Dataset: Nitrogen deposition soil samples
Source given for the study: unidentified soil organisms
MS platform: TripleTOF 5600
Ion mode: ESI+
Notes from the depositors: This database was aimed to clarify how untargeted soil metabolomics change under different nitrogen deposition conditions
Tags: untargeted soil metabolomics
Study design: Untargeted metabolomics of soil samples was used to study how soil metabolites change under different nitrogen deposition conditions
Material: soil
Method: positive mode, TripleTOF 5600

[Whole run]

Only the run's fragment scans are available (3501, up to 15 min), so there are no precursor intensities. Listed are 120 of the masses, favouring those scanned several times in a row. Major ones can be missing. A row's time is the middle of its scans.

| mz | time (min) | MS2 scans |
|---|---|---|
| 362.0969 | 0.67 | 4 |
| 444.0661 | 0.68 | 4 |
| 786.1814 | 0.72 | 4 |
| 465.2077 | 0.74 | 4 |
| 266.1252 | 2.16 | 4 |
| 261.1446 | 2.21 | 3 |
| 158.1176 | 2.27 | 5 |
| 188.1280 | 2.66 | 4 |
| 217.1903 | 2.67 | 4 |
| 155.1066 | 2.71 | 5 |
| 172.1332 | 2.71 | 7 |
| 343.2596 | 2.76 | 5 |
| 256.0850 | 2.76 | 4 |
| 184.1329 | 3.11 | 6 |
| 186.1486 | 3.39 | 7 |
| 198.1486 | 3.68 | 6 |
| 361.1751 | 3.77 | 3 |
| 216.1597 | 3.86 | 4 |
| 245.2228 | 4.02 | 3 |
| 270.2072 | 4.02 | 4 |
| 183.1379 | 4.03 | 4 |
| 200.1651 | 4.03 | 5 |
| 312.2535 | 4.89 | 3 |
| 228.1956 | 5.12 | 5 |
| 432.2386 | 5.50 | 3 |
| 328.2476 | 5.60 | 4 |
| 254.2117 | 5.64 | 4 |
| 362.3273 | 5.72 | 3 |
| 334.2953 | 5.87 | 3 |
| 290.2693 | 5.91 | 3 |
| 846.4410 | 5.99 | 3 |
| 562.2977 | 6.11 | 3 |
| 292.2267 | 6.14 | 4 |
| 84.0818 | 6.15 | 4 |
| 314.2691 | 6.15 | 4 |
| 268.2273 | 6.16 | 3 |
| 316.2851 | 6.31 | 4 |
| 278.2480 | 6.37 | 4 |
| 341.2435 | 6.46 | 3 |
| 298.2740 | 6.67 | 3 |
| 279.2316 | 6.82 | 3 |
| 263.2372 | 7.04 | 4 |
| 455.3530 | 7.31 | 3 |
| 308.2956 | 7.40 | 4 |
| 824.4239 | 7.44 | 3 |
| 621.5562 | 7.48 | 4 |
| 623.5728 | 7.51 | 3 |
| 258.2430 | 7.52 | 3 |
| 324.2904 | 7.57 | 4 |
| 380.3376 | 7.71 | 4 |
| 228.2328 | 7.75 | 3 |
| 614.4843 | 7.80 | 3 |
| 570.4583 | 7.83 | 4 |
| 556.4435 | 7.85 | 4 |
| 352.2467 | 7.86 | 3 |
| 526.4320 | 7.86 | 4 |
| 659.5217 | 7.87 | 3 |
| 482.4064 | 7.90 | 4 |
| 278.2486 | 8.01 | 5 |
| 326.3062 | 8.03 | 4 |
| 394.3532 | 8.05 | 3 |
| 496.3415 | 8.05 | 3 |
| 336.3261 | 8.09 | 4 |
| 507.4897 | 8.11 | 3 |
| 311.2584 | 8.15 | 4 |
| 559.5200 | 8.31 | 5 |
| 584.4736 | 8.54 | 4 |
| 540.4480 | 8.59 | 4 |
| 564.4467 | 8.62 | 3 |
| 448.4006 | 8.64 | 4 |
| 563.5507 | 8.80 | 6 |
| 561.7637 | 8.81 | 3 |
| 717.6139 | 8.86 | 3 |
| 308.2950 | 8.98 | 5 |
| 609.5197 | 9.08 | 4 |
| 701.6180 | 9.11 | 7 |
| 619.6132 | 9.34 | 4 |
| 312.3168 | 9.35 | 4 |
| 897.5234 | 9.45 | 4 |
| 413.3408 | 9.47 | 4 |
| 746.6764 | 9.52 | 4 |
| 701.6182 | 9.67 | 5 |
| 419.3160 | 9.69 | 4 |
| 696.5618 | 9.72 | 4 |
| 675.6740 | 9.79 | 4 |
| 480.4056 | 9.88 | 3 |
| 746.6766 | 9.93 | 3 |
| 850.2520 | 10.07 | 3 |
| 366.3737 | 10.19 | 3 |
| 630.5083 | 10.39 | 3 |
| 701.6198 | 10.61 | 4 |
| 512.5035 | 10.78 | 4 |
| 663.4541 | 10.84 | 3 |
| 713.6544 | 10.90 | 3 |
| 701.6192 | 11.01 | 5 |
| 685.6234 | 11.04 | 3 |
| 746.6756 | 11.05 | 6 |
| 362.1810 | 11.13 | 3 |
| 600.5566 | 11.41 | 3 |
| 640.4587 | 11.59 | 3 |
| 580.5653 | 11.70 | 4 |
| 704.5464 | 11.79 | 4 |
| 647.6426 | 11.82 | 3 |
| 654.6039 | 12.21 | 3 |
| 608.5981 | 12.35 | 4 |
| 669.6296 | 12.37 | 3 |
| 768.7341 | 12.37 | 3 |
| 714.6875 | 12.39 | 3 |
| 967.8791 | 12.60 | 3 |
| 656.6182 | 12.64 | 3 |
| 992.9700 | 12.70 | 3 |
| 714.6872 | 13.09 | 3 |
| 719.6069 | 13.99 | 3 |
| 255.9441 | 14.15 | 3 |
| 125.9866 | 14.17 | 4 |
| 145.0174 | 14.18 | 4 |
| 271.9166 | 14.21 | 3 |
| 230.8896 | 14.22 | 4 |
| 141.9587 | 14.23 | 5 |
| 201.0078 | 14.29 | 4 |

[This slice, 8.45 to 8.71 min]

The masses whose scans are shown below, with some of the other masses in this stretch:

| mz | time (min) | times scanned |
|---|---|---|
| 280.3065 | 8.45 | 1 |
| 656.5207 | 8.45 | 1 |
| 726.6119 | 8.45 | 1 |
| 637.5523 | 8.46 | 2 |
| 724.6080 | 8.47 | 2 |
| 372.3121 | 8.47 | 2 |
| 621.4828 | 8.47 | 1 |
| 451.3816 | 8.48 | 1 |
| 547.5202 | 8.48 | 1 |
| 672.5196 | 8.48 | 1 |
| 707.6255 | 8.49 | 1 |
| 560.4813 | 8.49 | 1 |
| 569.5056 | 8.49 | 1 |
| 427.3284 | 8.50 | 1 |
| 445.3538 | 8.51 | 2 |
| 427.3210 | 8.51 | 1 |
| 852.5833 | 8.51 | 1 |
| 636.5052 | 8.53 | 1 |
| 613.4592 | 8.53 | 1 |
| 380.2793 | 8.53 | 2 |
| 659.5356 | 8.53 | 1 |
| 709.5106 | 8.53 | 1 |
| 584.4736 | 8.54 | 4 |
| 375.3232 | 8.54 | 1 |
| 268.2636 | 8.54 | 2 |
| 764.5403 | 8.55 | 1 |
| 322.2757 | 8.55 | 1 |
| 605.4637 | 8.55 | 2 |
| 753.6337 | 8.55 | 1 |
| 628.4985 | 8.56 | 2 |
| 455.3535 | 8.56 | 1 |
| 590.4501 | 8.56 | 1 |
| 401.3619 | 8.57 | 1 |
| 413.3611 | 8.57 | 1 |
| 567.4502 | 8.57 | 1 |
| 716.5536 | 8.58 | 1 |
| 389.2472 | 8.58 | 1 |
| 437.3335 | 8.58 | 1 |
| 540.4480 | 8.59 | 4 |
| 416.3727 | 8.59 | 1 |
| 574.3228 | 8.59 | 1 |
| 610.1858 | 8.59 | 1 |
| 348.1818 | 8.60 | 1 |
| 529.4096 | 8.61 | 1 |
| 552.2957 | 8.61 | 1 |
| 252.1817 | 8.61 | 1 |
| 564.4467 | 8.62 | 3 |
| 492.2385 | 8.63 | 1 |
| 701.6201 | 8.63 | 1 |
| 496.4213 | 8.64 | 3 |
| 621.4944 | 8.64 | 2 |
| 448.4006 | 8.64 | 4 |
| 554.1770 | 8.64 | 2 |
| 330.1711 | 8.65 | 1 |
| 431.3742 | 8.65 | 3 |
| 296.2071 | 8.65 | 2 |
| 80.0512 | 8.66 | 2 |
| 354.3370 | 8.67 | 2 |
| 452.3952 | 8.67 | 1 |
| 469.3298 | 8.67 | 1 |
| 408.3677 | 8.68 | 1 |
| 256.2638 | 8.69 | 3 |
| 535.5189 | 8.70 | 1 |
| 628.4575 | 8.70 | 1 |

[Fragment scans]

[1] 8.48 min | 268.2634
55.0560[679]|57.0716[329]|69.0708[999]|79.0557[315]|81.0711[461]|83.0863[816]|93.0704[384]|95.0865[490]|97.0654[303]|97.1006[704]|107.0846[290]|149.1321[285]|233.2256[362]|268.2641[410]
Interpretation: Ion formula C17H34NO+; adduct and structure open. Confidence 1.00.
Annotated peaks:
  268.2641 precursor
  233.2256 C17H29+ loss of H2O + NH3
  107.0846 C8H11+
  97.1006 C7H13+
  97.0654 C6H9O+
  95.0865 C7H11+
  93.0704 C7H9+
  83.0863 C6H11+
  81.0711 C6H9+
  69.0708 C5H9+

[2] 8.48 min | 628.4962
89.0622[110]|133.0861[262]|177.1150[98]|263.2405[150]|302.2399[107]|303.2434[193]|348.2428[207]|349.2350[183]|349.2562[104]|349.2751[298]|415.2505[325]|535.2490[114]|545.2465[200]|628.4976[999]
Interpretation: Tentative composition C32H70NO10+. A better scan would help confirm this.

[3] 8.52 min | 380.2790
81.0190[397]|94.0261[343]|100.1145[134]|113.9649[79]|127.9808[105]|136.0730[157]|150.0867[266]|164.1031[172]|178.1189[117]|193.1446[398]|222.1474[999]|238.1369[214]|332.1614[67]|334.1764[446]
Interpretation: Tentative composition C22H38NO4+. A better scan would help confirm this.

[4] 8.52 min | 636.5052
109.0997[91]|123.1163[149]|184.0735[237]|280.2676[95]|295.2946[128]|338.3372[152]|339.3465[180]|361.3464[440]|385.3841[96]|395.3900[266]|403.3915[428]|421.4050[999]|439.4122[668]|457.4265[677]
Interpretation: Ion formula C34H70NO9+; adduct and structure open. A better scan would help confirm this.

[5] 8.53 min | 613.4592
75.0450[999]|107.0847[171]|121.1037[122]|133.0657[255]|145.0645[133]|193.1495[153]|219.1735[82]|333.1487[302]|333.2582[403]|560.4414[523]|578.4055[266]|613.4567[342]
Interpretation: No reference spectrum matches. Formula candidates: C42H61O3+ 0.10. By mass alone: 75.0450 C3H7O2+.

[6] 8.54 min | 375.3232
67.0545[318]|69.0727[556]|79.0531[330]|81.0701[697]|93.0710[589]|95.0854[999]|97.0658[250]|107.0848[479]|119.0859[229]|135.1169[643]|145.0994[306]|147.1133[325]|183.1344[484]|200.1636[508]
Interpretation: Ion formula C25H43O2+; adduct and structure open. Confidence 1.00.
Annotated peaks:
  135.1169 C10H15+
  119.0859 C9H11+
  107.0848 C8H11+
  97.0658 C6H9O+
  95.0854 C7H11+
  93.0710 C7H9+
  81.0701 C6H9+
  67.0545 C5H7+

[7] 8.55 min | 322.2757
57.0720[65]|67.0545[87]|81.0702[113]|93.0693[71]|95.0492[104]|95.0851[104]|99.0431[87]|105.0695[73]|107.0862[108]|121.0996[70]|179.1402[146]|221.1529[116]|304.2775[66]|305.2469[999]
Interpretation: Ion formula C20H36NO2+; adduct and structure open. Confidence 1.00.
Annotated peaks:
  305.2469 C20H33O2+ loss of NH3
  221.1529 C14H21O2+
  107.0862 C8H11+
  105.0695 C8H9+
  95.0851 C7H11+
  95.0492 C6H7O+
  93.0693 C7H9+
  81.0702 C6H9+
  67.0545 C5H7+

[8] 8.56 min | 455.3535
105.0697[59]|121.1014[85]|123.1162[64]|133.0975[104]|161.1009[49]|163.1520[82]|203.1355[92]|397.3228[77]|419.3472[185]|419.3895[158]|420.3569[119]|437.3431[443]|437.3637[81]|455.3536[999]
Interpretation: C30H47O3+; most likely C30H46O3 as [M+H]+. No structure assigned.

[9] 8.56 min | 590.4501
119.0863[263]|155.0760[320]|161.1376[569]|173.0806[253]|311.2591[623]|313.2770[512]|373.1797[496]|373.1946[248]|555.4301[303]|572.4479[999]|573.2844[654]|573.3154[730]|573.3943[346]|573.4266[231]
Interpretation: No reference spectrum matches. Formula: undetermined. Precursor loses NH3 to 573.4266. By mass alone: 119.0863 C9H11+.

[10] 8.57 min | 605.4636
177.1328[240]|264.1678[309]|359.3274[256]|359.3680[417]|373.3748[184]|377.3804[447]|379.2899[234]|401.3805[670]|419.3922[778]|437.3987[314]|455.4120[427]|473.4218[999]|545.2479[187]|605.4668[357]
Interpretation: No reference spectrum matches. Formula: undetermined. Precursor loses C5H8O4 to 473.4218.

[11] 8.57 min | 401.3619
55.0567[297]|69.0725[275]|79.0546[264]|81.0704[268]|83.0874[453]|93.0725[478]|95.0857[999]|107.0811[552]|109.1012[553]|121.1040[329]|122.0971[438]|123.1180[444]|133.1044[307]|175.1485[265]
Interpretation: Tentative composition C24H49O4+.

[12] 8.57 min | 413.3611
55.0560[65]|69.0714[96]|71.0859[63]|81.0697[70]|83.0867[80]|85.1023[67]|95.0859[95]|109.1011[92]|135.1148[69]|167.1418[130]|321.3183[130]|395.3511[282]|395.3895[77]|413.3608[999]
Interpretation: Tentative composition C25H49O4+. A better scan would help confirm this.

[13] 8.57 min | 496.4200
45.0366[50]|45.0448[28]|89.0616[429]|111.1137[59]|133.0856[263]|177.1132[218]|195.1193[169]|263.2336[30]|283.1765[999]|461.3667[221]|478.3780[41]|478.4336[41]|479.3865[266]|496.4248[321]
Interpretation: C26H58NO7+; most likely C26H54O7 as [M+NH4]+. No structure assigned. A better scan would help confirm this. Confidence 0.85.
Candidates for C26H54O7 [M+NH4]+, with the chance of each:
  3,6,9,12,15,18-Hexaoxadotriacontan-1-ol, CCCCCCCCCCCCCCOCCOCCOCCOCCOCCOCCO: 0.28
  CCCCCCCCCCCCC(C)OCCOCCOCCOCCOCCOCCO (in silico): 0.05
  none of these: 0.67
Annotated peaks:
  496.4248 precursor
  283.1765 C12H27O7+

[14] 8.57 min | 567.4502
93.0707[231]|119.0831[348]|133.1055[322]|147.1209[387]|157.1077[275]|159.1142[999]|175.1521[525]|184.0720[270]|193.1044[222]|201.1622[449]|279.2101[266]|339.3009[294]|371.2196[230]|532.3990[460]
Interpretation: Tentative composition C30H63O9+. This ion alone may not settle the call.

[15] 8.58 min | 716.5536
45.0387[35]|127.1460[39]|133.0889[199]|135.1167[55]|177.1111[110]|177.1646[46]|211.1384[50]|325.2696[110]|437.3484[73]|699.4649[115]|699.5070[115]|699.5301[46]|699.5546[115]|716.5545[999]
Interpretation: Tentative composition C36H78NO12+.

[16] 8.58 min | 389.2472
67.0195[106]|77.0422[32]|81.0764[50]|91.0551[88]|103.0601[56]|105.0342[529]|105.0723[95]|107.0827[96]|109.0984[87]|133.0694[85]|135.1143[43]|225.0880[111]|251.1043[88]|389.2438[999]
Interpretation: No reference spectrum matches. Formula: undetermined. By mass alone: 91.0551 C7H7+. Commonly read as 91.0551 (benzyl or tropylium), though other structures fit.

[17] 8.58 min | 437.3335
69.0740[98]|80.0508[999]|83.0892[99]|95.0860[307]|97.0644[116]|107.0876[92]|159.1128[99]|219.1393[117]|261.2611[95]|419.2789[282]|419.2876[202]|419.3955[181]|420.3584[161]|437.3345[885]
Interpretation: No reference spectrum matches. Formula: undetermined. By mass alone: 95.0860 C7H11+.

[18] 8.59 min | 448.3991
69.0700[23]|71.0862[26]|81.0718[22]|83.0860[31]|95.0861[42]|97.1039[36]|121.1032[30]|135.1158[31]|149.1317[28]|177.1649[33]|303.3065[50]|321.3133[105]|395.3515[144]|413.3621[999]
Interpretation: A weak lead: MG 22:0;O, C25H50O5, [M+NH4]+. Confidence 0.67.
Annotated peaks:
  413.3621 C25H49O4+ loss of H2O + NH3
  395.3515 C25H47O3+ loss of 2 H2O + NH3
  303.3065 C22H39+
  95.0861 C7H11+

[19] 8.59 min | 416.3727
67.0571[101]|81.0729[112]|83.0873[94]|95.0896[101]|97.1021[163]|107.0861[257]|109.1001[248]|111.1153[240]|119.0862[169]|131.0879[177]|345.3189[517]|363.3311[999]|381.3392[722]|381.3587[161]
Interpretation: Tentative composition C24H50NO4+. This ion alone may not settle the call.

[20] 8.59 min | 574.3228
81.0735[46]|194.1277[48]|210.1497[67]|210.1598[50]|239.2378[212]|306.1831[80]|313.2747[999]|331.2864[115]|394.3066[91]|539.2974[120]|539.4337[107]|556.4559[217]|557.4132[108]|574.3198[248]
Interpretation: C25H52NO11S+; most likely C25H48O11S as [M+NH4]+. No structure assigned. A better scan would help confirm this. Confidence 0.86.
Annotated peaks:
  574.3198 precursor
  331.2864 C19H39O4+
  313.2747 C19H37O3+
  239.2378 C16H31O+
  210.1497 C12H20NO2+

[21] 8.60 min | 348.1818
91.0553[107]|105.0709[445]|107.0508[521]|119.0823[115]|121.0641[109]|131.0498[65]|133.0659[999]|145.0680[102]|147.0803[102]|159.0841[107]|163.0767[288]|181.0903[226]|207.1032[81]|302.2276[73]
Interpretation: C19H26NO5+; most likely C19H22O5 as [M+NH4]+. No structure assigned. Confidence 0.75.
Candidates for C19H22O5 [M+NH4]+, with the chance of each:
  OCC(O)COc1ccc(Cc2ccc(OCC3CO3)cc2)cc1: 0.14
  OCC(O)COc1ccccc1Cc1ccccc1OCC1CO1: 0.06
  OCC(O)COc1ccccc1Cc1ccc(OCC2CO2)cc1: 0.05
  none of these: 0.75
Annotated peaks:
  207.1032 C12H15O3+
  163.0767 C10H11O2+
  147.0803 C10H11O+
  133.0659 C9H9O+
  131.0498 C9H7O+
  121.0641 C8H9O+
  105.0709 C8H9+
  91.0553 C7H7+

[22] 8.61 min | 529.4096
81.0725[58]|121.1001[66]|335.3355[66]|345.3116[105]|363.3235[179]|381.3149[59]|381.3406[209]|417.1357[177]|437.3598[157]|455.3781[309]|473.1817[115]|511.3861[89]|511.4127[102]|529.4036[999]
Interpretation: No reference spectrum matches. Formula: undetermined.

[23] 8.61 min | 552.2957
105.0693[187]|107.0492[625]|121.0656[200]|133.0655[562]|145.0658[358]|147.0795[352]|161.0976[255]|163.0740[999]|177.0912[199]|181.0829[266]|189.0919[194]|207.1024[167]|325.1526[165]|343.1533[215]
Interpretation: Tentative composition C32H42NO7+. Confidence 0.80.
Annotated peaks:
  343.1533 C20H23O5+
  325.1526 C16H23NO6+•
  207.1024 C12H15O3+
  189.0919 C12H13O2+
  177.0912 C11H13O2+
  145.0658 C10H9O+
  133.0655 C9H9O+
  121.0656 C8H9O+
  107.0492 C7H7O+
  105.0693 C8H9+

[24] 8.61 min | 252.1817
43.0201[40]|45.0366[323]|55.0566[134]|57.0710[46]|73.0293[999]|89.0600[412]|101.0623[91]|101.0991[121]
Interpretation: Tentatively 2-[2-(2-butoxyethoxy)ethoxy]ethyl formate, CCCCOCCOCCOCCOC=O (C11H22O5, [M+NH4]+). Confidence 0.51. Likely class: Carboxylic acids and derivatives.
Candidates for C11H22O5 [M+NH4]+, with the chance of each:
  2-[2-(2-butoxyethoxy)ethoxy]ethyl formate, CCCCOCCOCCOCCOC=O: 0.51
  none of these: 0.49
Annotated peaks:
  89.0600 C4H9O2+
  73.0293 C3H5O2+
  57.0710 C4H9+

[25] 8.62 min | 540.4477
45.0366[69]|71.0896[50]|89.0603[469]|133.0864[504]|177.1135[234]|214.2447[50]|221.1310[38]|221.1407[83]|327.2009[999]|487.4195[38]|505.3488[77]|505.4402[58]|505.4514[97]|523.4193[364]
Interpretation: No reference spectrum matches. Formula: undetermined. Precursor loses NH3 to 523.4193. By mass alone: 89.0603 C4H9O2+. Commonly read as 89.0603 (polyethylene glycol unit), though other structures fit.

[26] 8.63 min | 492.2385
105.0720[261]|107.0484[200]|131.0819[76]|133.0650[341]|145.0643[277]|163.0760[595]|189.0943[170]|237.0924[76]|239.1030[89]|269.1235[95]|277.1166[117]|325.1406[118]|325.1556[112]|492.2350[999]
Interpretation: C29H34NO6+; most likely C29H30O6 as [M+NH4]+. No structure assigned. A better scan would help confirm this. Confidence 0.90.
Candidates for C29H30O6 [M+NH4]+, with the chance of each:
  CC(c1ccc(OCC2CO2)cc1)(c1ccc(OCC2CO2)cc1)c1ccc(OCC2CO2)cc1: 0.11
  c1cc(OCC2CO2)ccc1Cc1ccc(OCC2CO2)c(Cc2ccc(OCC3CO3)cc2)c1: 0.04
  none of these: 0.85
Annotated peaks:
  492.2350 precursor
  237.0924 C16H13O2+
  163.0760 C10H11O2+
  145.0643 C10H9O+
  133.0650 C9H9O+
  107.0484 C7H7O+

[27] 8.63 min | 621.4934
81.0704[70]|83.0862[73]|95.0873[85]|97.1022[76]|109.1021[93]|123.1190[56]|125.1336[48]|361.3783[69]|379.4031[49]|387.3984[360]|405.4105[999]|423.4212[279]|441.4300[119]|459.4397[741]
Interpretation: Ion formula C34H69O9+; adduct and structure open. Some main peaks are unassigned, so the spectrum may be mixed.

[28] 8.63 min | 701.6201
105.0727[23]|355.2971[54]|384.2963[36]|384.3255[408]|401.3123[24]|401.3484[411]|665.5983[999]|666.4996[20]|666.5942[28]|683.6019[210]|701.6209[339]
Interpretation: [M+H]+ of C44H80N2O4; a weak lead is CCCCCCC(O)CCCCCCCCCCC(=O)NCc1cccc(CNC(=O)CCCCCCCCCCC(O)CCCCCC)c1 or something close to it. Confidence 0.55. Likely class: Fatty Acyls.
Annotated peaks:
  701.6209 precursor
  665.5983 C44H77N2O2+ loss of 2 H2O
  384.3255 C26H42NO+
  355.2971 C20H39N2O3+

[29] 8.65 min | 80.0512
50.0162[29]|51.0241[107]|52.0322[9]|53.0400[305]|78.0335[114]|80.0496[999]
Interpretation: Ion formula C5H6N+; adduct and structure open.

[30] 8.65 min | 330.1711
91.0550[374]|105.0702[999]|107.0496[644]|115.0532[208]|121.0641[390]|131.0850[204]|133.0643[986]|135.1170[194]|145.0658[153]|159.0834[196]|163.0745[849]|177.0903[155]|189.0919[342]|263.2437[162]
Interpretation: [M+NH4]+ of C19H20O4; a weak lead is c1cc(OCC2CO2)ccc1Cc1ccc(OCC2CO2)cc1 or something close to it. Confidence 0.55.
Candidates for C19H20O4 [M+NH4]+, with the chance of each:
  c1cc(OCC2CO2)ccc1Cc1ccc(OCC2CO2)cc1: 0.30
  c1ccc(OCC2CO2)c(Cc2ccccc2OCC2CO2)c1: 0.12
  c1ccc(OCC2CO2)c(Cc2ccc(OCC3CO3)cc2)c1: 0.07
  none of these: 0.51
Annotated peaks:
  189.0919 C12H13O2+
  177.0903 C11H13O2+
  163.0745 C10H11O2+
  145.0658 C10H9O+
  135.1170 C10H15+
  133.0643 C9H9O+
  131.0850 C10H11+
  121.0641 C8H9O+
  107.0496 C7H7O+
  105.0702 C8H9+
  91.0550 C7H7+

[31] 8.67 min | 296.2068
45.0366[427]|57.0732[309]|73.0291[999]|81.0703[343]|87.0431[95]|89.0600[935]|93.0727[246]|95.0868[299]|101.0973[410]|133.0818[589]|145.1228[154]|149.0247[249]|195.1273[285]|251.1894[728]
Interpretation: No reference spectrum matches. Formula: undetermined. By mass alone: 101.0973 C6H13O+, 89.0600 C4H9O2+, 87.0431 C4H7O2+, 81.0703 C6H9+, 73.0291 C3H5O2+. Commonly read as 89.0600 (polyethylene glycol unit), though other structures fit.

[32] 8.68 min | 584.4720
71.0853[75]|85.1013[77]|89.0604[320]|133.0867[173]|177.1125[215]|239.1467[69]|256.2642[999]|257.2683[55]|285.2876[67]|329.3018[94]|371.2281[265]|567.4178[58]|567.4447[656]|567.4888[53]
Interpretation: Ion formula C30H66NO9+; adduct and structure open. Confidence 0.98.
Annotated peaks:
  567.4447 C30H63O9+ loss of NH3
  371.2281 C16H35O9+
  256.2642 C16H34NO+
  177.1125 C8H17O4+
  133.0867 C6H13O3+
  89.0604 C4H9O2+
  85.1013 C6H13+
  71.0853 C5H11+

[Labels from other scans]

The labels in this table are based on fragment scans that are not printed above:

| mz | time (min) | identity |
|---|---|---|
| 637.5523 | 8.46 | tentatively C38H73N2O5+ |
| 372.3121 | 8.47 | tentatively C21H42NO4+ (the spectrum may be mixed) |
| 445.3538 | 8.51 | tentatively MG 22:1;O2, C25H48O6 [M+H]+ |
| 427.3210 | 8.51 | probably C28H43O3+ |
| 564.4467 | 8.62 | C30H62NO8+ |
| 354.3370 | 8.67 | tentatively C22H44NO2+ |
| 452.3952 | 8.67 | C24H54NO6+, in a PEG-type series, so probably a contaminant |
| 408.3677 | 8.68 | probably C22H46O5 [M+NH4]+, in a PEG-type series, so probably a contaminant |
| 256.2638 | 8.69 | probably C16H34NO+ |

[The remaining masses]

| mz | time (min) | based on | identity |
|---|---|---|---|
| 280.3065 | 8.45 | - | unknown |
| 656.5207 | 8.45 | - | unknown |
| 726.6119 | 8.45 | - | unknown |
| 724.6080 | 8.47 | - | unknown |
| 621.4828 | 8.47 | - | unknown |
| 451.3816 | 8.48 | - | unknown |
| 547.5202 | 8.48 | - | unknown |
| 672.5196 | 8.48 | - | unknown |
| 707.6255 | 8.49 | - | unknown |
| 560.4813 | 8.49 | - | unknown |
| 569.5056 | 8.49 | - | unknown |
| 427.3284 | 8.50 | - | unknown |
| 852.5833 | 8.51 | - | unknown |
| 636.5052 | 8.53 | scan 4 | probably C34H70NO9+ |
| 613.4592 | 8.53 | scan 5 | unknown |
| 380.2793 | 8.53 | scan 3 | tentatively C22H38NO4+ |
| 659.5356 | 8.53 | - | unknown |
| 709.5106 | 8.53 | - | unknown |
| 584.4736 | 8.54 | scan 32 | C30H66NO9+, in a PEG-type series, so probably a contaminant |
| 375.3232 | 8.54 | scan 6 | C25H43O2+ |
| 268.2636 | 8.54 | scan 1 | C17H34NO+ |
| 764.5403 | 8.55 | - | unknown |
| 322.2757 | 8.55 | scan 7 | C20H36NO2+ |
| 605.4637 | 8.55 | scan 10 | unknown |
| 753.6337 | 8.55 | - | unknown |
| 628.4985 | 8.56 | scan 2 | tentatively C32H70NO10+, in a PEG-type series, so probably a contaminant |
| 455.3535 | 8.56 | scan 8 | probably C30H46O3 [M+H]+ |
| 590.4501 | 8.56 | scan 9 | unknown |
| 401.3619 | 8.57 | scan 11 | tentatively C24H49O4+ |
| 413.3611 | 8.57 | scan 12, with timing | probably [M+H-H2O]+ of the molecule that gives 448.4006 (tentatively MG 22:0;O) |
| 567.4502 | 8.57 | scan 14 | tentatively C30H63O9+ |
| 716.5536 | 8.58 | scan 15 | tentatively C36H78NO12+ |
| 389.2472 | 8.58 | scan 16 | unknown |
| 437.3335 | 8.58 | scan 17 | unknown |
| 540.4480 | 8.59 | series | probably an ethoxylated polymer, one of a series 44.026 Da apart in neutral mass |
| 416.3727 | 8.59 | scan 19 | tentatively C24H50NO4+ |
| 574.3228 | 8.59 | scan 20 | probably C25H48O11S [M+NH4]+ |
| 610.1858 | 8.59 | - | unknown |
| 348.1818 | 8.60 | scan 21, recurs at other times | probably C19H22O5 [M+NH4]+ (perhaps background, or a peak's tail) |
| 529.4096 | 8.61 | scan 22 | unknown |
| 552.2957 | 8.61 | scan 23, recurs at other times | tentatively C32H42NO7+ (perhaps background, or a peak's tail) |
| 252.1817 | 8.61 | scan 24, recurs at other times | tentatively 2-[2-(2-butoxyethoxy)ethoxy]ethyl formate, C11H22O5 [M+NH4]+, usually a lab contaminant (perhaps background, or a peak's tail) |
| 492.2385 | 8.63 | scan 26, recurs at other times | probably C29H30O6 [M+NH4]+ (perhaps background, or a peak's tail) |
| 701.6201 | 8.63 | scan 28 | tentatively CCCCCCC(O)CCCCCCCCCCC(=O)NCc1cccc(CNC(=O)CCCCCCCCCCC(O)CCCCCC)c1 or an isomer, C44H80N2O4 [M+H]+, usually a lab contaminant |
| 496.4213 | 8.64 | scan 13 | probably C26H54O7 [M+NH4]+, in a PEG-type series, so probably a contaminant |
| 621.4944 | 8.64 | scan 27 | probably C34H69O9+ (the spectrum may be mixed) |
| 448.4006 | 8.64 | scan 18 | tentatively MG 22:0;O, C25H50O5 [M+NH4]+ |
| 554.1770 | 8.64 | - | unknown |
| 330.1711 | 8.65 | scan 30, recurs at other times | tentatively c1cc(OCC2CO2)ccc1Cc1ccc(OCC2CO2)cc1 or an isomer, C19H20O4 [M+NH4]+, usually a lab contaminant (perhaps background, or a peak's tail) |
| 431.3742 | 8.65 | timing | probably [M+H]+ of the molecule that gives 448.4006 (tentatively MG 22:0;O) |
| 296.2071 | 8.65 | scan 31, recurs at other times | unknown (perhaps background, or a peak's tail) |
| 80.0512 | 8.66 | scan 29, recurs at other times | probably C5H6N+ (perhaps background, or a peak's tail) |
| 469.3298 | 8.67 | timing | probably [M+K]+ of the molecule that gives 448.4006 (tentatively MG 22:0;O) |
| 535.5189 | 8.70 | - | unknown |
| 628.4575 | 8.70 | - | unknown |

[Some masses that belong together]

- At 8.64 min, 4 masses probably come from one molecule, tentatively MG 22:0;O (C25H50O5): 448.4006 [M+NH4]+, 431.3742 [M+H]+, 469.3298 [M+K]+ and 413.3611 [M+H-H2O]+.